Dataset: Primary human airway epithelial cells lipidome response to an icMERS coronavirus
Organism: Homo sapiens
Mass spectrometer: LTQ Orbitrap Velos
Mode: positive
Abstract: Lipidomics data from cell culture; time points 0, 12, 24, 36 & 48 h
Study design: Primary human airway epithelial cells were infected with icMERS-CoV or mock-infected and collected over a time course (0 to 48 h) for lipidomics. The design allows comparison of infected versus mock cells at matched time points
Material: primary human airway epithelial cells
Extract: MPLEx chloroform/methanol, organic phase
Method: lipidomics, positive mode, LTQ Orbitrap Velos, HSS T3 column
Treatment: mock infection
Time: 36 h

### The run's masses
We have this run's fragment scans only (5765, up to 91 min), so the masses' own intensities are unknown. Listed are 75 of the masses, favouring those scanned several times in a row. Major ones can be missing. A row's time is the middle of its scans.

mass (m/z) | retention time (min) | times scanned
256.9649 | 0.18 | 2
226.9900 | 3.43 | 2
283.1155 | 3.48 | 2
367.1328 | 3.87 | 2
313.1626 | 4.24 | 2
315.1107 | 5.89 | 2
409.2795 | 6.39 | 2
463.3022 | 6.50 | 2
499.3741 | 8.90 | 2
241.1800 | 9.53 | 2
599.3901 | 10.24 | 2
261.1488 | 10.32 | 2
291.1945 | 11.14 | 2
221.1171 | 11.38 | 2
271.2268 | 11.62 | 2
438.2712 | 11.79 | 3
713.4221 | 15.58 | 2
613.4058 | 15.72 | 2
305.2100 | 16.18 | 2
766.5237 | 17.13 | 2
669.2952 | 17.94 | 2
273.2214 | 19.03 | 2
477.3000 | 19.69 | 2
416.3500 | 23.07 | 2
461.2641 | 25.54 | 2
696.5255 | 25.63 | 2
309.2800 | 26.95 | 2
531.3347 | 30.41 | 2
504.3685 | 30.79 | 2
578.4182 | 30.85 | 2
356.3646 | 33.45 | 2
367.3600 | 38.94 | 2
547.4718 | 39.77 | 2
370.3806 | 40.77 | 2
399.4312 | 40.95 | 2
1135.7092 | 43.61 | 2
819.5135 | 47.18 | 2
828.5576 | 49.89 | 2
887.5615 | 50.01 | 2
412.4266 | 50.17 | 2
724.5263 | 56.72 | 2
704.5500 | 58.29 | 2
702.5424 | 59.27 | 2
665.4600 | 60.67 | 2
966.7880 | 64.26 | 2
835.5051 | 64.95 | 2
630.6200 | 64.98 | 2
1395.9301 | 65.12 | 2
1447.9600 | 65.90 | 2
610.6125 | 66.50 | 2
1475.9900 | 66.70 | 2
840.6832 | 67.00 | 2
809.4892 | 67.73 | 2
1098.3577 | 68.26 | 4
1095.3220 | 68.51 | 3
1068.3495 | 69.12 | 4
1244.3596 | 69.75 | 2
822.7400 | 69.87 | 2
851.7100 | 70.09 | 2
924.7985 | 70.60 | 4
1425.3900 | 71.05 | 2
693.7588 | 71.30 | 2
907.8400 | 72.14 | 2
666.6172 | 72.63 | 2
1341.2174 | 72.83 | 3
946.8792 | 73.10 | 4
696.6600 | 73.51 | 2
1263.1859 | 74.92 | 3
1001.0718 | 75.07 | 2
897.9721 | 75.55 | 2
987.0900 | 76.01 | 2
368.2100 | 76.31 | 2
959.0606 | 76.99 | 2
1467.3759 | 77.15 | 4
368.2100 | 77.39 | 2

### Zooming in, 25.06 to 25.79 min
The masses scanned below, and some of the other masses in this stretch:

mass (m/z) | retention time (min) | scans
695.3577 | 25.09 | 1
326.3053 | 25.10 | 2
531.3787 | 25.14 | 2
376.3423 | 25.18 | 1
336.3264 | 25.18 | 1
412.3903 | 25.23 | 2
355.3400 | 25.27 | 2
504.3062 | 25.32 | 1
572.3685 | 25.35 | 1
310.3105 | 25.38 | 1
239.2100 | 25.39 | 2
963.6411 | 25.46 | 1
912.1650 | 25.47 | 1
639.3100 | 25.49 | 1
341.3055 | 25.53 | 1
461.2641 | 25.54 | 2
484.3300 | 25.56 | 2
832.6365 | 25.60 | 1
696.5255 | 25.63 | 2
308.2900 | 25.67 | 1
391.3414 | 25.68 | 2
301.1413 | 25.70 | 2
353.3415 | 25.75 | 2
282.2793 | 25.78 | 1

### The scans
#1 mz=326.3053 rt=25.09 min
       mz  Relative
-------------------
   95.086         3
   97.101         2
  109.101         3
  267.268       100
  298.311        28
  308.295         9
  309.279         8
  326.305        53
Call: Ion C20H40NO2+, likely [M+H]+ of C20H39NO2; structure open. Estimated probability 0.74.
Candidates for C20H39NO2 [M+H]+, with the chance of each: N-(2-oxoethyl)octadecanamide, CCCCCCCCCCCCCCCCCC(=O)NCC=O: 0.26; none of these: 0.74
Annotated peaks: 267.268 C18H35O+ (C2H5NO lost); 298.311 C19H40NO+ (CO lost); 308.295 C20H38NO+ (H2O lost); 309.279 C20H37O2+ (NH3 lost); 326.305 C20H40NO2+ (precursor)

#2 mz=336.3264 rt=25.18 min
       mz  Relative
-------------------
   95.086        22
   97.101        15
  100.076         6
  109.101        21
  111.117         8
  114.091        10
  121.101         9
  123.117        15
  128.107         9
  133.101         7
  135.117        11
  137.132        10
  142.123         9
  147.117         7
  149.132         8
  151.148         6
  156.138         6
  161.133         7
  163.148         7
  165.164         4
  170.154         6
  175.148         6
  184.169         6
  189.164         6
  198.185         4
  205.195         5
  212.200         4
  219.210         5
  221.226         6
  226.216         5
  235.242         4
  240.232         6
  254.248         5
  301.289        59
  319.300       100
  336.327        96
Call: Ion formula C22H42NO+; adduct and structure open. Estimated probability 0.99.
Annotated peaks: 95.086 C7H11+; 97.101 C7H13+; 100.076 C5H10NO+; 109.101 C8H13+; 111.117 C8H15+; 114.091 C6H12NO+; 121.101 C9H13+; 123.117 C9H15+; 128.107 C7H14NO+; 133.101 C10H13+; 135.117 C10H15+; 137.132 C10H17+ (C12H25NO lost); 142.123 C8H16NO+ (C14H26 lost); 147.117 C11H15+; 149.132 C11H17+ (C11H25NO lost); 151.148 C11H19+ (C11H23NO lost); 156.138 C9H18NO+ (C13H24 lost); 161.133 C12H17+; 163.148 C12H19+ (C10H23NO lost); 165.164 C12H21+ (C10H21NO lost); 170.154 C10H20NO+ (C12H22 lost); 175.148 C13H19+; 184.169 C11H22NO+ (C11H20 lost); 198.185 C12H24NO+ (C10H18 lost); 205.195 C15H25+ (C7H17NO lost); 212.200 C13H26NO+ (C9H16 lost); 219.210 C16H27+ (C6H15NO lost); 221.226 C16H29+ (C6H13NO lost); 226.216 C14H28NO+ (C8H14 lost); 235.242 C17H31+ (C5H11NO lost); 240.232 C15H30NO+ (C7H12 lost); 254.248 C16H32NO+ (C6H10 lost); 301.289 C22H37+ (H2O + NH3 lost); 319.300 C22H39O+ (NH3 lost); 336.327 C22H42NO+ (precursor)

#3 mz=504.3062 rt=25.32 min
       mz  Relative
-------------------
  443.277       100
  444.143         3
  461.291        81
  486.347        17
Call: Probably LPE 18:0, C23H48NO7P, as [M+Na]+. A better scan would help confirm this. Estimated probability 0.84.

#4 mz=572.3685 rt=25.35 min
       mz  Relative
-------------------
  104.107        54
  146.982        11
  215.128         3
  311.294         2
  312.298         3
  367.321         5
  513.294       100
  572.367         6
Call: Ion C28H56NNaO7P+, likely [M+Na]+ of C28H56NO7P; structure open. Estimated probability 0.95.
Annotated peaks: 104.107 C5H14NO+; 146.982 C2H5NaO4P+; 513.294 C25H47NaO7P+ (C3H9N lost); 572.367 C28H56NNaO7P+ (precursor)

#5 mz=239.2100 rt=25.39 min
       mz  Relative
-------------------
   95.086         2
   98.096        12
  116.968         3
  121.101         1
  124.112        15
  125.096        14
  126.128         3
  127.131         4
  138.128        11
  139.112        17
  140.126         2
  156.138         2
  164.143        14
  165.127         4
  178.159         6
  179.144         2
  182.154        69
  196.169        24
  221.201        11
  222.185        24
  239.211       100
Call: Ion formula C14H27N2O+; adduct and structure open. Estimated probability 0.95.
Annotated peaks: 98.096 C6H12N+ (C8H15NO lost); 124.112 C8H14N+ (C6H13NO lost); 125.096 C8H13O+ (C6H14N2 lost); 126.128 C8H16N+ (C6H11NO lost); 138.128 C9H16N+ (C5H11NO lost); 139.112 C9H15O+ (C5H12N2 lost); 164.143 C11H18N+ (C3H9NO lost); 165.127 C11H17O+ (C3H10N2 lost); 178.159 C12H20N+ (C2H7NO lost); 182.154 C11H20NO+ (C3H7N lost); 196.169 C12H22NO+ (C2H5N lost); 221.201 C14H25N2+ (H2O lost); 222.185 C14H24NO+ (NH3 lost); 239.211 C14H27N2O+ (precursor)

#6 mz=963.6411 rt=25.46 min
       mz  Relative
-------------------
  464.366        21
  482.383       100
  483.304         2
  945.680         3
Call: A weak lead: LPE 18:0, C23H48NO7P, [2M+H]+. Another ion of the same compound would help confirm this. Estimated probability 0.65.
Annotated peaks: 482.383 C28H52NO5+

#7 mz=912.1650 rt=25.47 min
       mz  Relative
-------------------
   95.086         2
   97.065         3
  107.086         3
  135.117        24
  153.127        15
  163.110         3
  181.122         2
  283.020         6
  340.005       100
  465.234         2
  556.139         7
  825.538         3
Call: [M+H]+ of C27H44N7O20P3S; a weak lead is 3-Hydroxy-3-methylglutaryl-CoA, CC(O)(CC(=O)O)CC(=O)SCCNC(=O)CCNC(=O)C(O)C(C)(C)COP(=O)(O)OP(=O)(O)OCC1OC(n2cnc3c(N)ncnc32)C(O)C1OP(=O)(O)O or something close to it. Estimated probability 0.54.
Candidates for C27H44N7O20P3S [M+H]+, with the chance of each: 3-Hydroxy-3-methylglutaryl-CoA, CC(O)(CC(=O)O)CC(=O)SCCNC(=O)CCNC(=O)C(O)C(C)(C)COP(=O)(O)OP(=O)(O)OCC1OC(n2cnc3c(N)ncnc32)C(O)C1OP(=O)(O)O: 0.38; none of these: 0.62
Annotated peaks: 135.117 C10H15+

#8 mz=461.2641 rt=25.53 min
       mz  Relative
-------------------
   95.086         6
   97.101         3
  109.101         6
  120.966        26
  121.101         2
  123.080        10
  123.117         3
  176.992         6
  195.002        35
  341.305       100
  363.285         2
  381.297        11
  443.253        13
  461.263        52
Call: [M+Na]+ of LPA 18:0, C21H43O7P; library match, given at the level the spectrum supports. Branching and the place of the chain on the backbone are not determined.
Annotated peaks: 95.086 C7H11+; 97.101 C7H13+; 109.101 C8H13+; 176.992 C3H7NaO5P+; 195.002 C3H9NaO6P+; 363.285 C21H40NaO3+ (H3PO4 lost); 381.297 C21H42NaO4+ (HPO3 lost); 443.253 C21H41NaO6P+ (H2O lost); 461.263 C21H43NaO7P+ (precursor)

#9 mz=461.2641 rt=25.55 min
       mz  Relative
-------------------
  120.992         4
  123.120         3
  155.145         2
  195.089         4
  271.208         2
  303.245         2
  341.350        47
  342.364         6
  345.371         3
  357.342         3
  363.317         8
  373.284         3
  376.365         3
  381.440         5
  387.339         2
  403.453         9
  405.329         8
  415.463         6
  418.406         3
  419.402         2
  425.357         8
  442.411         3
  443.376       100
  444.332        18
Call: Ion formula C21H43NaO7P+; adduct and structure open. A better scan would help confirm this. Much of the strong signal is not assigned to this ion.

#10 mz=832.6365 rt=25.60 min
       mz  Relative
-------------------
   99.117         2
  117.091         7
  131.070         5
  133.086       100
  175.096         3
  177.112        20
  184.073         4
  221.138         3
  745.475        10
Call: [M+NH4]+ of C42H86O14; a weak lead is CCCCCCCCCCCCCCCCOCCOCCOCCOCCOCCOCCOCCOCCOCCOCCOCCOCCOCCO or something close to it. Estimated probability 0.52. Class: Organooxygen compounds.
Candidates for C42H86O14 [M+NH4]+, with the chance of each: CCCCCCCCCCCCCCCCOCCOCCOCCOCCOCCOCCOCCOCCOCCOCCOCCOCCOCCO: 0.34; none of these: 0.66
Annotated peaks: 117.091 C6H13O2+; 131.070 C6H11O3+; 133.086 C6H13O3+; 177.112 C8H17O4+

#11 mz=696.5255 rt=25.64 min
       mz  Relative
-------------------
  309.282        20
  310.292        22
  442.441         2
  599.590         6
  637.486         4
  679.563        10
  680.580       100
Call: Ion formula C36H74NO11+; adduct and structure open. A better scan would help confirm this. Much of the strong signal is not assigned to this ion.

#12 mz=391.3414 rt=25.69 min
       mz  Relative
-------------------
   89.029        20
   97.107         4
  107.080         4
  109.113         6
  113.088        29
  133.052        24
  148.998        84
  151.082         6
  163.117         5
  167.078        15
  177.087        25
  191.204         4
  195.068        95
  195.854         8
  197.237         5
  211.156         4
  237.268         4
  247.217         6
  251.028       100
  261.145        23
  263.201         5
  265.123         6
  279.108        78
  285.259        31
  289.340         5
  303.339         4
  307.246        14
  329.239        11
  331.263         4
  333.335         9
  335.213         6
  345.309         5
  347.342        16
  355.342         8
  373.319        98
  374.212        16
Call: Ion formula C22H47O5+; adduct and structure open. A better scan would help confirm this. Much of the strong signal is not assigned to this ion.

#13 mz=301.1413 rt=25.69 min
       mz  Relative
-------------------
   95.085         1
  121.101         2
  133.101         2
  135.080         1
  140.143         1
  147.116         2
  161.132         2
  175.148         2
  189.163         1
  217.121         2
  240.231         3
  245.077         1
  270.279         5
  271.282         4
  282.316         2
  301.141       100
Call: Best ion formula, uncertain: C16H22NaO4+. The call may need more than this one scan.

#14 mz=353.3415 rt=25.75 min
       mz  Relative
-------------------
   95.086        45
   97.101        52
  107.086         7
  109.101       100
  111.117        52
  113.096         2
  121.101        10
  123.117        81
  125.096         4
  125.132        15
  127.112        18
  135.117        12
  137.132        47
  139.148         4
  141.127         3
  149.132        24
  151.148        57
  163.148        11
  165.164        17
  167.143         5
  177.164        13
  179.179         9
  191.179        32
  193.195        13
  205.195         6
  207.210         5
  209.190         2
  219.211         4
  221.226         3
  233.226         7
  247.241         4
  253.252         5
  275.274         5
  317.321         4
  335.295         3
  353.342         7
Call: Ion C23H45O2+, likely [M+H]+ of C23H44O2; structure open. Estimated probability 0.93.
Annotated peaks: 95.086 C7H11+; 97.101 C7H13+; 107.086 C8H11+; 109.101 C8H13+; 111.117 C8H15+; 121.101 C9H13+; 123.117 C9H15+; 125.096 C8H13O+; 125.132 C9H17+; 127.112 C8H15O+; 135.117 C10H15+; 137.132 C10H17+; 149.132 C11H17+; 151.148 C11H19+; 163.148 C12H19+; 165.164 C12H21+ (C11H24O2 lost); 167.143 C11H19O+ (C12H26O lost); 177.164 C13H21+; 179.179 C13H23+ (C10H22O2 lost); 191.179 C14H23+; 193.195 C14H25+ (C9H20O2 lost); 207.210 C15H27+ (C8H18O2 lost); 253.252 C17H33O+ (C6H12O lost); 275.274 C20H35+; 317.321 C23H41+ (2 H2O lost); 353.342 C23H45O2+ (precursor)

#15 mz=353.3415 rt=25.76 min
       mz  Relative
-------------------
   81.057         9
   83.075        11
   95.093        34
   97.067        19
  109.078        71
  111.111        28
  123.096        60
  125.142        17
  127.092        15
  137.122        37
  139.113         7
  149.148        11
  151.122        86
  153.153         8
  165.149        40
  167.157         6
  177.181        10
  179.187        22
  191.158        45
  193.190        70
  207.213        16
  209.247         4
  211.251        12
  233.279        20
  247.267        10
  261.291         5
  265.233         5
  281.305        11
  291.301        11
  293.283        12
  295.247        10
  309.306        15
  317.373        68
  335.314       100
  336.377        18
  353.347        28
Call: Ion formula C23H45O2+; adduct and structure open. A better scan would help confirm this. Much of the strong signal is not assigned to this ion.

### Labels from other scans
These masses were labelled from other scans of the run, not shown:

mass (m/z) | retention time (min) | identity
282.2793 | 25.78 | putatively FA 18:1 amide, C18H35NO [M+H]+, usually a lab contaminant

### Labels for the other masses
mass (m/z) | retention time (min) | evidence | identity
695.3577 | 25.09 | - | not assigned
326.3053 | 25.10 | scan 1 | probably C20H39NO2 [M+H]+
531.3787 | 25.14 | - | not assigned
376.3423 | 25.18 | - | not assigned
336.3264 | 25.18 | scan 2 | C22H42NO+
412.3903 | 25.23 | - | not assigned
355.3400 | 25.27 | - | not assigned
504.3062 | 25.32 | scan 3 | likely LPE 18:0, C23H48NO7P [M+Na]+
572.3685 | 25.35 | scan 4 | probably C28H56NO7P [M+Na]+
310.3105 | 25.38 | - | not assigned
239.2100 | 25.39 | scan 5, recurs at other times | C14H27N2O+ (perhaps background, or a peak's tail)
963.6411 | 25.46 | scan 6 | tentatively LPE 18:0, C23H48NO7P [2M+H]+
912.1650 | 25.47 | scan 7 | tentatively 3-Hydroxy-3-methylglutaryl-CoA or an isomer, C27H44N7O20P3S [M+H]+
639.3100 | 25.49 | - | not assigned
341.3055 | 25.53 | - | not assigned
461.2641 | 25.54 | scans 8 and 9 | putatively LPA 18:0, C21H43O7P [M+Na]+
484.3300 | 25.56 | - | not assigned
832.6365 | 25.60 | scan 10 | tentatively CCCCCCCCCCCCCCCCOCCOCCOCCOCCOCCOCCOCCOCCOCCOCCOCCOCCOCCO or an isomer, C42H86O14 [M+NH4]+, usually a lab contaminant
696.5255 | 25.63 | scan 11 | probably C36H74NO11+ (the spectrum may be mixed)
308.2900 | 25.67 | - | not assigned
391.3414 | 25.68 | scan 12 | probably C22H47O5+ (the spectrum may be mixed)
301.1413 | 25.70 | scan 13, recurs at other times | tentatively C16H22NaO4+ (perhaps background, or a peak's tail)
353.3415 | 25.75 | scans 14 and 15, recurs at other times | probably C23H44O2 [M+H]+ (perhaps background, or a peak's tail)